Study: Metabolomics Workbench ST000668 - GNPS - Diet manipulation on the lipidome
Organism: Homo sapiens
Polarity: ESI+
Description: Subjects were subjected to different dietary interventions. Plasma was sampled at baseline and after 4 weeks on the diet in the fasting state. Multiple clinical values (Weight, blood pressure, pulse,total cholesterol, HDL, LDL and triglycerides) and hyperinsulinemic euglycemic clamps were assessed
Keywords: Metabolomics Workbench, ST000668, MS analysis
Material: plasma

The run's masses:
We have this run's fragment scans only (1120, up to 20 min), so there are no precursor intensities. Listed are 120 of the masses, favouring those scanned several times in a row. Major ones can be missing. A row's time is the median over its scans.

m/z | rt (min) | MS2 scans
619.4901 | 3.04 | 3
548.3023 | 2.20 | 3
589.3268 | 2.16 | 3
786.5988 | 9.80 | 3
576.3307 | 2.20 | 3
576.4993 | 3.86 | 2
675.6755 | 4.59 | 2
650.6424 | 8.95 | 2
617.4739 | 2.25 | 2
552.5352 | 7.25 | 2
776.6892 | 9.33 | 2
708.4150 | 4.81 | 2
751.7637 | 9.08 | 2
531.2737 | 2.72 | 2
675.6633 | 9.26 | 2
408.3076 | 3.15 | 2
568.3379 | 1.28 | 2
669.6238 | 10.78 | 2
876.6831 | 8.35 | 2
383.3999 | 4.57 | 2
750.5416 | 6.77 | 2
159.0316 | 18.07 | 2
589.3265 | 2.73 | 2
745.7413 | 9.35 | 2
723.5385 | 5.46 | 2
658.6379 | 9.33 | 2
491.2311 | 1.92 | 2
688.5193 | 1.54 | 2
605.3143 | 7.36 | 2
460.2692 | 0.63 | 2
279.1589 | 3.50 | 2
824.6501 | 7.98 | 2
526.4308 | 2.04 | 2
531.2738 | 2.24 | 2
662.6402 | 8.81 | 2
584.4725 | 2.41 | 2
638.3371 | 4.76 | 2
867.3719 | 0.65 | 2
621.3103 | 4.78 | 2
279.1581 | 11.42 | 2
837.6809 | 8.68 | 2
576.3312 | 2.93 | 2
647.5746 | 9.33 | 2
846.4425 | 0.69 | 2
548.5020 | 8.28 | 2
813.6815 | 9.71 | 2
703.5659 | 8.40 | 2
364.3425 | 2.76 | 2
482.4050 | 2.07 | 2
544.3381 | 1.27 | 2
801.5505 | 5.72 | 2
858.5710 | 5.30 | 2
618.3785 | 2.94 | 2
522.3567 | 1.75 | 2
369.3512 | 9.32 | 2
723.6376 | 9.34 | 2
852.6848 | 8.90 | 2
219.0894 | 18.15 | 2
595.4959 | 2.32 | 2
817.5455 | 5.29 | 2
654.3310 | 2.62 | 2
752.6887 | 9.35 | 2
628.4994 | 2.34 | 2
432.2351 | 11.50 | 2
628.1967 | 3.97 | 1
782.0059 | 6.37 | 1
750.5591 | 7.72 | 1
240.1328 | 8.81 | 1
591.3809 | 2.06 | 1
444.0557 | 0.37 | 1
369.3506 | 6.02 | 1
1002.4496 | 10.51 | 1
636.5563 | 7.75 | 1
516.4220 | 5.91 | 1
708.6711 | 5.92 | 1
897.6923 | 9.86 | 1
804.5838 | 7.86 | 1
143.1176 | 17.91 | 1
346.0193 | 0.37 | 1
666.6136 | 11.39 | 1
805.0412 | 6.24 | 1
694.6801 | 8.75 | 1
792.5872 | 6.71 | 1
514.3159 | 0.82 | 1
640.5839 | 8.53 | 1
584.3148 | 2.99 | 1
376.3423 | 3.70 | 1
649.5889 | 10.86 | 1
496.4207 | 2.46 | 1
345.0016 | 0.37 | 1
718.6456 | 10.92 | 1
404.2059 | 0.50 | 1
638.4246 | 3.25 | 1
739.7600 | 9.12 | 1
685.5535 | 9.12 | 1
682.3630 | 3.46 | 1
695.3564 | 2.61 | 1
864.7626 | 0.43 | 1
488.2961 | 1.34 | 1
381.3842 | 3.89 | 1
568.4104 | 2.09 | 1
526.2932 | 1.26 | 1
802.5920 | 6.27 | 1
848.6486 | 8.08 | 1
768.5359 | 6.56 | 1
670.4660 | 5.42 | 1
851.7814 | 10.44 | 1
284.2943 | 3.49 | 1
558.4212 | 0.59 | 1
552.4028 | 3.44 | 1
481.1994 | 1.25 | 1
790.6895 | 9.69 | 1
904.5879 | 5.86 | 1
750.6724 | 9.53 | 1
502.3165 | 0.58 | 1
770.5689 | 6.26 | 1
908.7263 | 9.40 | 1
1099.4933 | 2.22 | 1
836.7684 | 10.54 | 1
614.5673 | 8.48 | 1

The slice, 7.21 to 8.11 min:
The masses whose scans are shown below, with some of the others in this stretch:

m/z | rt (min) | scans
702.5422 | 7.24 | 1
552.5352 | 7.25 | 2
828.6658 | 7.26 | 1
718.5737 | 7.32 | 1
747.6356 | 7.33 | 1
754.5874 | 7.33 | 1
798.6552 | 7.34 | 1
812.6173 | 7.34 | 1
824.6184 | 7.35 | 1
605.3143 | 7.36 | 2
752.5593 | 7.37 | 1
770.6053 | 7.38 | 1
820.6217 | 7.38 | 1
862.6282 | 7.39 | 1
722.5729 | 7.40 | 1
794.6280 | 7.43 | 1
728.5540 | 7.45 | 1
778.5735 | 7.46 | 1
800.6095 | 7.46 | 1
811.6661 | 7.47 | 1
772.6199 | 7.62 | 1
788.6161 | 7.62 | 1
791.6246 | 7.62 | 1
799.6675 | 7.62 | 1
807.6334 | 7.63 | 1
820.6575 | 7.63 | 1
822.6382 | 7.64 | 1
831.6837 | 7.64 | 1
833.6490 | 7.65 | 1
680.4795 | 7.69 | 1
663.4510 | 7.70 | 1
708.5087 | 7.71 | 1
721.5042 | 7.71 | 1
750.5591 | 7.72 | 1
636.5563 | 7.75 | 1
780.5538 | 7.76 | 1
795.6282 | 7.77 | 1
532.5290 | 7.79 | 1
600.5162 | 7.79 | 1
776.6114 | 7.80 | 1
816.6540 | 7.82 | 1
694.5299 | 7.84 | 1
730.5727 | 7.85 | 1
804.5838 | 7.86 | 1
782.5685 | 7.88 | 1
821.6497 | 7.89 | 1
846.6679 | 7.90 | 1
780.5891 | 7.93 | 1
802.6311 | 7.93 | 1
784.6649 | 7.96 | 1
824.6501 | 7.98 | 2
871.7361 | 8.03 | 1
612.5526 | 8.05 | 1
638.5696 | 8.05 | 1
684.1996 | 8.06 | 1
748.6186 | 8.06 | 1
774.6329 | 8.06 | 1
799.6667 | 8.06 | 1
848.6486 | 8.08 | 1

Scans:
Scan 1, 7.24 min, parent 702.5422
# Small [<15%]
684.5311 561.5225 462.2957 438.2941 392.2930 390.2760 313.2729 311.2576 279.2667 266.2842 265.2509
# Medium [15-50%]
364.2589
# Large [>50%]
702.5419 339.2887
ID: Ion C39H77NO7P+, likely [M+H]+ of C39H76NO7P; structure open. (p = 1.00). Likely class: Glycerophospholipids.
Peak formulas, by exact mass:
- 313.2729 C19H37O3+
- 339.2887 C21H39O3+
- 364.2589 C18H39NO4P+
- 390.2760 C20H41NO4P+
- 462.2957 C23H45NO6P+
- 561.5225 C37H69O3+
- 702.5419 C39H77NO7P+ (precursor)

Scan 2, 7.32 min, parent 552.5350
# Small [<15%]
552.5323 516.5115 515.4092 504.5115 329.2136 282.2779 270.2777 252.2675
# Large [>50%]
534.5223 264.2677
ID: ceramide; Cer 18:1;O2/17:0; C35H69NO3; [M+H]+. Double-bond positions are not determined.
Peak formulas, by exact mass:
- 252.2675 C17H34N+
- 264.2677 C18H34N+
- 282.2779 C18H36NO+
- 516.5115 C35H66NO+ (loss of 2 H2O)
- 534.5223 C35H68NO2+ (loss of H2O)
- 552.5323 C35H70NO3+ (precursor)

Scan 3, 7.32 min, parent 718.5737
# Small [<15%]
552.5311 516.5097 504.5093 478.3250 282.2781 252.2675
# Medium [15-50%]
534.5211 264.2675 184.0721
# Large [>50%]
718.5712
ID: Level 3: PC O-32:1 | C40H80NO7P | [M+H]+. Only the total of carbons and double bonds is known.
Peak formulas, by exact mass:
- 184.0721 C5H15NO4P+
- 252.2675 C17H34N+
- 264.2675 C18H34N+
- 282.2781 C18H36NO+
- 534.5211 C35H68NO2+
- 552.5311 C35H70NO3+
- 718.5712 C40H81NO7P+ (precursor)

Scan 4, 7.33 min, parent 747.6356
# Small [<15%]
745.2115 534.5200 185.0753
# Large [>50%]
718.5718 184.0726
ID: sphingomyelin; SM 37:0;O2; C42H87N2O6P; [M+H]+.
Peak formulas, by exact mass:
- 184.0726 C5H15NO4P+

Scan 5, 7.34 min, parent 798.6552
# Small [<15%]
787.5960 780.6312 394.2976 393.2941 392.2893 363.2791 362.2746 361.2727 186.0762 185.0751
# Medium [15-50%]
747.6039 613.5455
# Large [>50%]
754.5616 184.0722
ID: Best ion formula, uncertain: C46H90N2O6P+. The selected precursor is its M+1 isotope peak.

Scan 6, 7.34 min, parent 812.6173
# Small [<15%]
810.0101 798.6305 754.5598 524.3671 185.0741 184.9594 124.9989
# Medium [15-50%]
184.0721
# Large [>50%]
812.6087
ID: phosphatidylcholine; PC 38:3; C46H86NO8P; [M+H]+. Only the total of carbons and double bonds is known.
Peak formulas, by exact mass:
- 184.0721 C5H15NO4P+
- 812.6087 C46H87NO8P+ (precursor)

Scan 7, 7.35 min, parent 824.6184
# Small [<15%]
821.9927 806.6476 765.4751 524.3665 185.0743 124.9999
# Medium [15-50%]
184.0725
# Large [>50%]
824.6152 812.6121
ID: Ion formula C47H87NO8P+; adduct and structure open. (p = 0.99). Likely class: Glycerophospholipids.
Peak formulas, by exact mass:
- 184.0725 C5H15NO4P+
- 824.6152 C47H87NO8P+ (precursor)

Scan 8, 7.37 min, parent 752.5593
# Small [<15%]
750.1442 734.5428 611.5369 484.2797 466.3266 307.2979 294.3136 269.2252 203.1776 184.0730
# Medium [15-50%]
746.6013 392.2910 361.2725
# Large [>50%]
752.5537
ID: Ion formula C43H79NO7P+; adduct and structure open. (p = 0.99). Likely class: Glycerophospholipids.
Peak formulas, by exact mass:
- 184.0730 C5H15NO4P+
- 361.2725 C23H37O3+
- 392.2910 C20H43NO4P+
- 484.2797 C25H43NO6P+
- 611.5369 C41H71O3+
- 752.5537 C43H79NO7P+ (precursor)

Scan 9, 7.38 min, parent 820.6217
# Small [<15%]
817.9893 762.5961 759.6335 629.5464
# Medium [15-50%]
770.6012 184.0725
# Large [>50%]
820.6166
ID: [M+H]+ of PC O-40:6, C48H86NO7P (rule-based lipid annotation). Sum composition; the individual chains are not resolved.
Peak formulas, by exact mass:
- 184.0725 C5H15NO4P+
- 770.6012 C44H85NO7P+ (loss of C4H2)
- 820.6166 C48H87NO7P+ (precursor)

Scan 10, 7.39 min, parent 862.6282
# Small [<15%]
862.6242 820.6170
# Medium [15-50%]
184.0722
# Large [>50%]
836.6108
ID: Ion C50H89NO8P+, likely [M+H]+ of C50H88NO8P; structure open. (p = 0.72). Likely class: Glycerophospholipids.
Peak formulas, by exact mass:
- 184.0722 C5H15NO4P+
- 836.6108 C48H87NO8P+ (loss of C2H2)
- 862.6242 C50H89NO8P+ (precursor)

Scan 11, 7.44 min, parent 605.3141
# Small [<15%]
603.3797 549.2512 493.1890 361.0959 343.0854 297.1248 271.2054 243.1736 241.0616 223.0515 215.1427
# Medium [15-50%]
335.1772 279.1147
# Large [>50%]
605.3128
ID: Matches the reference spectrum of Bis (2,4-di-tert-butylphenyl) pentaerythritol diphosphite. Formula C33H50O6P2, ion [M+H]+, structure CC(C)(C)c1ccc(OP2OCC3(CO2)COP(Oc2ccc(C(C)(C)C)cc2C(C)(C)C)OC3)c(C(C)(C)C)c1.
Peak formulas, by exact mass:
- 215.1427 C15H19O+
- 223.0515 C11H12O3P+
- 243.1736 C17H23O+
- 271.2054 C19H27O+
- 335.1772 C19H28O3P+
- 605.3128 C33H51O6P2+ (precursor)

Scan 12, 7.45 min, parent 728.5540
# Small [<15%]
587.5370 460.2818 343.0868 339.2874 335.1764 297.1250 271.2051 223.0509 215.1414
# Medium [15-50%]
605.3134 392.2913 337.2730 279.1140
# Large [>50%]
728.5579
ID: Ion formula C41H79NO7P+; adduct and structure open. (p = 0.99). Likely class: Glycerophospholipids.
Peak formulas, by exact mass:
- 223.0509 C11H12O3P+
- 271.2051 C19H27O+
- 279.1140 C15H20O3P+
- 297.1250 C15H22O4P+
- 335.1764 C19H28O3P+
- 337.2730 C21H37O3+
- 339.2874 C21H39O3+
- 392.2913 C20H43NO4P+
- 460.2818 C23H43NO6P+
- 587.5370 C39H71O3+
- 728.5579 C41H79NO7P+ (precursor)

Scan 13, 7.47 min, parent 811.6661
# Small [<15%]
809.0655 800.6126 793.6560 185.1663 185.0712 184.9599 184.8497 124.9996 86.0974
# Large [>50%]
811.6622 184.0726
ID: Fragments are those of a sphingomyelin. Mass fits SM 42:3;O2, C47H91N2O6P, as [M+H]+.
Peak formulas, by exact mass:
- 184.0726 C5H15NO4P+
- 793.6560 C47H90N2O5P+ (loss of H2O)
- 811.6622 C47H92N2O6P+ (precursor)

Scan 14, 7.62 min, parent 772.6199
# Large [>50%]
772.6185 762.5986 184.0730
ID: Best ion formula, uncertain: C44H87NO7P+.

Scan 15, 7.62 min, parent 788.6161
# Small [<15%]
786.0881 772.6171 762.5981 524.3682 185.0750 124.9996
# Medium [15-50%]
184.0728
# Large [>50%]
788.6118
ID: phosphatidylcholine; PC 36:1; C44H86NO8P; [M+H]+. Only the total of carbons and double bonds is known.
Peak formulas, by exact mass:
- 184.0728 C5H15NO4P+
- 762.5981 C42H85NO8P+ (loss of C2H2)
- 788.6118 C44H87NO8P+ (precursor)

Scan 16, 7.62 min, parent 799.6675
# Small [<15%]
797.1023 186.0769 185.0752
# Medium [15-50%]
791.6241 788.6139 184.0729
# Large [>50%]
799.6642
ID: Lipid: SM 41:2;O2 (C46H91N2O6P, [M+H]+).
Peak formulas, by exact mass:
- 184.0729 C5H15NO4P+
- 799.6642 C46H92N2O6P+ (precursor)

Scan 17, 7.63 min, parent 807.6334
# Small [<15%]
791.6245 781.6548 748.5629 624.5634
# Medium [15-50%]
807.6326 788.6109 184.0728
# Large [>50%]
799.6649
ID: Best ion formula, uncertain: C45H89N2NaO6P+. Some main peaks are unassigned, so the spectrum may be mixed.

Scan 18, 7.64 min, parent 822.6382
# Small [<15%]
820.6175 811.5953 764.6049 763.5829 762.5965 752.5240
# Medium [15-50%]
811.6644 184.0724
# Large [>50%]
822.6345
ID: Lipid: PC O-40:5 (C48H88NO7P, [M+H]+).
Peak formulas, by exact mass:
- 184.0724 C5H15NO4P+
- 822.6345 C48H89NO7P+ (precursor)

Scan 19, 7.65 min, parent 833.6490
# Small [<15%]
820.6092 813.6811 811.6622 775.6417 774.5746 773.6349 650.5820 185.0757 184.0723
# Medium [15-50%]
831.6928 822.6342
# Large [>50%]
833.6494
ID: Ion formula C47H91N2NaO6P+; adduct and structure open.

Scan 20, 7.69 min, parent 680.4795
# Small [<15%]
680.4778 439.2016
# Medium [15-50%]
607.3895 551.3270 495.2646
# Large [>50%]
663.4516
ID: Likely Tris(2,4-di-tert-butylphenyl)phosphate, CC(C)(C)c1ccc(OP(=O)(Oc2ccc(C(C)(C)C)cc2C(C)(C)C)Oc2ccc(C(C)(C)C)cc2C(C)(C)C)c(C(C)(C)C)c1 (C42H63O4P, [M+NH4]+). (p = 0.73). Likely class: Organic phosphoric acids and derivatives.
Peak formulas, by exact mass:
- 495.2646 C30H40O4P+
- 551.3270 C34H48O4P+
- 607.3895 C38H56O4P+ (loss of C4H11N)
- 663.4516 C42H64O4P+ (loss of NH3)
- 680.4778 C42H67NO4P+ (precursor)
Possible structures for C42H63O4P [M+NH4]+ (probability):
- Tris(2,4-di-tert-butylphenyl)phosphate, CC(C)(C)c1ccc(OP(=O)(Oc2ccc(C(C)(C)C)cc2C(C)(C)C)Oc2ccc(C(C)(C)C)cc2C(C)(C)C)c(C(C)(C)C)c1: 0.73
- something else: 0.27

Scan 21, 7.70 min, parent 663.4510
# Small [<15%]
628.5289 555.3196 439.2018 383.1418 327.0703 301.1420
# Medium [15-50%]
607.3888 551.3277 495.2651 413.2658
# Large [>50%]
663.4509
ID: Comes out with scan 20, and the two masses fit one molecule, C42H63O4P, as [M+NH4]+ there and [M+H]+ here. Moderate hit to Tris(2,4-di-tert-butylphenyl)phosphate, CC(C)(C)c1ccc(OP(=O)(Oc2ccc(C(C)(C)C)cc2C(C)(C)C)Oc2ccc(C(C)(C)C)cc2C(C)(C)C)c(C(C)(C)C)c1; C42H63O4P as [M+H]+. The formula is firmer than the structure. Compound class: Organic acids and derivatives > Organic phosphoric acids and derivatives.
Peak formulas, by exact mass:
- 383.1418 C22H24O4P+
- 439.2018 C26H32O4P+
- 495.2651 C30H40O4P+
- 551.3277 C34H48O4P+
- 607.3888 C38H56O4P+ (loss of C4H8)
- 663.4509 C42H64O4P+ (precursor)

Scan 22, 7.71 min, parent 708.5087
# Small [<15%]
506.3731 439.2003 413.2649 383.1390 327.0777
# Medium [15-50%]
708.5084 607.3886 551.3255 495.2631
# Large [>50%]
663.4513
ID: Precursor loses C2H7N to 663.4513. Formula candidates: C42H72NNaO4P+, score 0.10.

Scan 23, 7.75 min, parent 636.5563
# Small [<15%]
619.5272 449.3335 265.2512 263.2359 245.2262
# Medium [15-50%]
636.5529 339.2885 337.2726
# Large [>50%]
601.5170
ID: The fragments point to diacylglycerol: DG 18:1_18:2, C39H70O5, [M+NH4]+. Double-bond positions are not determined.
Peak formulas, by exact mass:
- 337.2726 C21H37O3+
- 339.2885 C21H39O3+
- 601.5170 C39H69O4+ (loss of H2O + NH3)
- 619.5272 C39H71O5+ (loss of NH3)
- 636.5529 C39H74NO5+ (precursor)

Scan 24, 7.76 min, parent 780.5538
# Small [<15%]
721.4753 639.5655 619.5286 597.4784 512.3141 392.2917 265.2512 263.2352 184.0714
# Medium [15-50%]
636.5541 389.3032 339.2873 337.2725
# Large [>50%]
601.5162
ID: Best ion formula, uncertain: C44H79NO8P+. A better scan would help confirm this. (p = 0.70).
Peak formulas, by exact mass:
- 337.2725 C21H37O3+
- 339.2873 C21H39O3+
- 389.3032 C25H41O3+
- 392.2917 C20H43NO4P+
- 601.5162 C39H69O4+
- 619.5286 C39H71O5+
- 636.5541 C39H74NO5+
- 721.4753 C41H70O8P+ (loss of C3H9N)

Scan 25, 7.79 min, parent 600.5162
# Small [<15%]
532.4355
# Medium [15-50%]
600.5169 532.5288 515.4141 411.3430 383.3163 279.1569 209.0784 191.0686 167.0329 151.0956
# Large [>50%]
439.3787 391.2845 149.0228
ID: [M+NH4]+ of TG 32:0, C35H66O6 (rule-based lipid annotation). Sum composition; the individual chains are not resolved.
Peak formulas, by exact mass:
- 149.0228 C8H5O3+
- 151.0956 C6H15O4+
- 167.0329 C8H7O4+
- 383.3163 C23H43O4+
- 439.3787 C27H51O4+
- 600.5169 C35H70NO6+ (precursor)

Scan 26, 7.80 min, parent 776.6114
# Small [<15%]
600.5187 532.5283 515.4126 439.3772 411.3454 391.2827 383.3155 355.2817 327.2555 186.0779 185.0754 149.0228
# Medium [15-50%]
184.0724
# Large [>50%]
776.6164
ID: PC 35:0, C43H86NO8P, [M+H]+; phosphatidylcholine by its class-specific fragments. Sum composition; the individual chains are not resolved.
Peak formulas, by exact mass:
- 149.0228 C8H5O3+
- 184.0724 C5H15NO4P+
- 355.2817 C21H39O4+
- 383.3155 C23H43O4+
- 391.2827 C24H39O4+
- 411.3454 C25H47O4+
- 439.3772 C27H51O4+
- 776.6164 C43H87NO8P+ (precursor)

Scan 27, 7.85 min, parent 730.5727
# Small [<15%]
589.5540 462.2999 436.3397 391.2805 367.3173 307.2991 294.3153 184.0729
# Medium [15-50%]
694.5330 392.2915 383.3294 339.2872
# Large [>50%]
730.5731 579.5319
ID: Tentatively the lipid PE O-36:2 (C41H80NO7P, [M+H]+). (p = 0.58).
Peak formulas, by exact mass:
- 339.2872 C21H39O3+
- 383.3294 C27H43O+
- 392.2915 C20H43NO4P+
- 436.3397 C26H46NO4+
- 579.5319 C37H71O4+
- 589.5540 C39H73O3+
- 730.5731 C41H81NO7P+ (precursor)

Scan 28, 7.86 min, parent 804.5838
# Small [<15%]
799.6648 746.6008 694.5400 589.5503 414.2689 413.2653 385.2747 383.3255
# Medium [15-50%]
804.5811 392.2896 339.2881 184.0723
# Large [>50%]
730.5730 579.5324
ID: Best ion formula, uncertain: C47H83NO7P+. (p = 0.71). Likely class: Glycerophospholipids. A better scan would help confirm this.
Peak formulas, by exact mass:
- 184.0723 C5H15NO4P+
- 339.2881 C21H39O3+
- 385.2747 C25H37O3+
- 392.2896 C20H43NO4P+
- 413.2653 C19H42O7P+
- 579.5324 C37H71O4+
- 804.5811 C47H83NO7P+ (precursor)

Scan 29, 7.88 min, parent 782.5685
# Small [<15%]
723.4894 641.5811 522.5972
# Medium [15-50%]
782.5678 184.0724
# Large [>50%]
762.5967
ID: Best ion formula, uncertain: C44H81NO8P+. Some main peaks are unassigned, so the spectrum may be mixed.

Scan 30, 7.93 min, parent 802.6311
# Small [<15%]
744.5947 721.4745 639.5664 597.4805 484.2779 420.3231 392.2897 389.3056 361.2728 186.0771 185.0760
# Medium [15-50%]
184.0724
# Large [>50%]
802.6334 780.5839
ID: PC 37:1, C45H88NO8P, [M+H]+; phosphatidylcholine by its class-specific fragments. Sum composition; the individual chains are not resolved.
Peak formulas, by exact mass:
- 184.0724 C5H15NO4P+
- 361.2728 C23H37O3+
- 639.5664 C43H75O3+
- 802.6334 C45H89NO8P+ (precursor)

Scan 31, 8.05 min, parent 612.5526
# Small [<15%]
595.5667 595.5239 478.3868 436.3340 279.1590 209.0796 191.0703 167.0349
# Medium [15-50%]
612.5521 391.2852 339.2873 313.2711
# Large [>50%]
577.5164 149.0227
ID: diacylglycerol; DG 16:0_18:1; C37H70O5; [M+NH4]+.
Peak formulas, by exact mass:
- 339.2873 C21H39O3+
- 577.5164 C37H69O4+ (loss of H2O + NH3)
- 612.5521 C37H74NO5+ (precursor)

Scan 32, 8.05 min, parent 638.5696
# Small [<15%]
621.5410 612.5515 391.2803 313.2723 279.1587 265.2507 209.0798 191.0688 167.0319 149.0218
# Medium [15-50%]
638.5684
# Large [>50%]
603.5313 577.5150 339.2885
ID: [M+NH4]+ of DG 18:1_18:1, C39H72O5 (rule-based lipid annotation). Double-bond positions are not determined.
Peak formulas, by exact mass:
- 313.2723 C19H37O3+
- 339.2885 C21H39O3+
- 577.5150 C37H69O4+ (loss of C2H7NO)
- 603.5313 C39H71O4+ (loss of H2O + NH3)
- 621.5410 C39H73O5+ (loss of NH3)
- 638.5684 C39H76NO5+ (precursor)

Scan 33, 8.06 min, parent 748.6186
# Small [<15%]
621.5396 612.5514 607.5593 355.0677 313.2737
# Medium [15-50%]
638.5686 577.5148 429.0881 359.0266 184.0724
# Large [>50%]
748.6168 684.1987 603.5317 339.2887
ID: Best ion formula, uncertain: C42H87NO7P+. A better scan would help confirm this.

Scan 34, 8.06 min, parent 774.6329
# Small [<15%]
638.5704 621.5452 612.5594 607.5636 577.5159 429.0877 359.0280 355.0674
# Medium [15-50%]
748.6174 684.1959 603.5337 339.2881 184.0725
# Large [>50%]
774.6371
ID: ether phosphatidylcholine; PC O-36:1; C44H88NO7P; [M+H]+.
Peak formulas, by exact mass:
- 184.0725 C5H15NO4P+
- 339.2881 C21H39O3+
- 577.5159 C37H69O4+
- 607.5636 C39H75O4+
- 748.6174 C42H87NO7P+ (loss of C2H2)
- 774.6371 C44H89NO7P+ (precursor)

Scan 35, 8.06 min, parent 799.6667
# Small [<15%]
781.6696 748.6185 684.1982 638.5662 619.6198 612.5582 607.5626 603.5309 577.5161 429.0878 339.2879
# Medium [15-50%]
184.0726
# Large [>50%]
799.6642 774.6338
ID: Level 3: SM 41:2;O2 | C46H91N2O6P | [M+H]+.
Peak formulas, by exact mass:
- 184.0726 C5H15NO4P+
- 339.2879 C21H39O3+
- 748.6185 C45H85N2O4P+•
- 799.6642 C46H92N2O6P+ (precursor)

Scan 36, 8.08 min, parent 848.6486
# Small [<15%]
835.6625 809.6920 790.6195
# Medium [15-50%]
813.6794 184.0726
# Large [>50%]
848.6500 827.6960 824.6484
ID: Best ion formula, uncertain: C50H91NO7P+.

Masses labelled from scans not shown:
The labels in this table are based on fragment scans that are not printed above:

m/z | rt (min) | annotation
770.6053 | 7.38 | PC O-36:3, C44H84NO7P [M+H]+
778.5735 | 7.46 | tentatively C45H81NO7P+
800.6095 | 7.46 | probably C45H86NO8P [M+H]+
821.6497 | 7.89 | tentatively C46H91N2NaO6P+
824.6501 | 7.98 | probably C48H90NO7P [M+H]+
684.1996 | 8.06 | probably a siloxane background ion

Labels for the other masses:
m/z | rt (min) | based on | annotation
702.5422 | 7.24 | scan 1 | probably C39H76NO7P [M+H]+
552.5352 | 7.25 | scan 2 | Cer 18:1;O2/17:0, C35H69NO3 [M+H]+
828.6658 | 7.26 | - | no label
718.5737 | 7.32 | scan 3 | PC O-32:1, C40H80NO7P [M+H]+
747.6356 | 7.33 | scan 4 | SM 37:0;O2, C42H87N2O6P [M+H]+
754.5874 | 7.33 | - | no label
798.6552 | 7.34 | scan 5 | perhaps an isotope peak of C46H90N2O6P+
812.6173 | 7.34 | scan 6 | PC 38:3, C46H86NO8P [M+H]+
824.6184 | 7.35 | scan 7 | C47H87NO8P+
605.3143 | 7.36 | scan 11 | putatively Bis (2,4-di-tert-butylphenyl) pentaerythritol diphosphite, C33H50O6P2 [M+H]+, usually a lab contaminant
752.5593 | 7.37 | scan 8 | C43H79NO7P+
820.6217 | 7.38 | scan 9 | PC O-40:6, C48H86NO7P [M+H]+
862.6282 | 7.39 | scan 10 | probably C50H88NO8P [M+H]+
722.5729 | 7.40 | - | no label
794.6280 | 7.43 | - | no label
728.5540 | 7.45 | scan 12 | C41H79NO7P+
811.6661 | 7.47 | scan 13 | SM 42:3;O2, C47H91N2O6P [M+H]+
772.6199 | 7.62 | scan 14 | tentatively C44H87NO7P+
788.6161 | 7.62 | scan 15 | PC 36:1, C44H86NO8P [M+H]+
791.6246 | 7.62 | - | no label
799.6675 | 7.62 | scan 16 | SM 41:2;O2, C46H91N2O6P [M+H]+
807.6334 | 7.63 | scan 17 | tentatively C45H89N2NaO6P+ (the spectrum may be mixed)
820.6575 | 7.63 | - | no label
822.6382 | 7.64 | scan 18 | PC O-40:5, C48H88NO7P [M+H]+
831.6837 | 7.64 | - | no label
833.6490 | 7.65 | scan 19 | probably C47H91N2NaO6P+
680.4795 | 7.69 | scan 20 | likely Tris(2,4-di-tert-butylphenyl)phosphate, C42H63O4P [M+NH4]+, usually a lab contaminant
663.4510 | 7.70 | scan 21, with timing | probably [M+H]+ of the molecule that gives 680.4795 (likely Tris(2,4-di-tert-butylphenyl)phosphate), usually a lab contaminant
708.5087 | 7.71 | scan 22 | no label
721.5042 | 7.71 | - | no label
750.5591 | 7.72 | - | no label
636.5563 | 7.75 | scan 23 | DG 18:1_18:2, C39H70O5 [M+NH4]+
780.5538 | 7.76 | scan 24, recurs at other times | tentatively C44H79NO8P+ (perhaps background, or a peak's tail)
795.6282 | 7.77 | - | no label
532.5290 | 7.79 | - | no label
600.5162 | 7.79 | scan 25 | TG 32:0, C35H66O6 [M+NH4]+
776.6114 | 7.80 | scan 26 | PC 35:0, C43H86NO8P [M+H]+
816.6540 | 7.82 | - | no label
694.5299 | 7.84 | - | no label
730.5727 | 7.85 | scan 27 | tentatively PE O-36:2, C41H80NO7P [M+H]+
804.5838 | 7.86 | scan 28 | tentatively C47H83NO7P+
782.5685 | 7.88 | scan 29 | tentatively C44H81NO8P+ (the spectrum may be mixed)
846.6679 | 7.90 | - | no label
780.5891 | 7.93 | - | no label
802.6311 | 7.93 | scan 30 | PC 37:1, C45H88NO8P [M+H]+
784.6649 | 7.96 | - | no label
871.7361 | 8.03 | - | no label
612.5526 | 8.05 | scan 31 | DG 16:0_18:1, C37H70O5 [M+NH4]+
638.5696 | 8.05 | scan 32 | DG 18:1_18:1, C39H72O5 [M+NH4]+
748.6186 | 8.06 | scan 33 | tentatively C42H87NO7P+
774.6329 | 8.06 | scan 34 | PC O-36:1, C44H88NO7P [M+H]+
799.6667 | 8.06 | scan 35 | SM 41:2;O2, C46H91N2O6P [M+H]+
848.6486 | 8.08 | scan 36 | tentatively C50H91NO7P+

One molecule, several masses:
- At 7.69 min, 2 masses probably come from one molecule, likely Tris(2,4-di-tert-butylphenyl)phosphate (C42H63O4P), usually a lab contaminant: 680.4795 [M+NH4]+ and 663.4510 [M+H]+.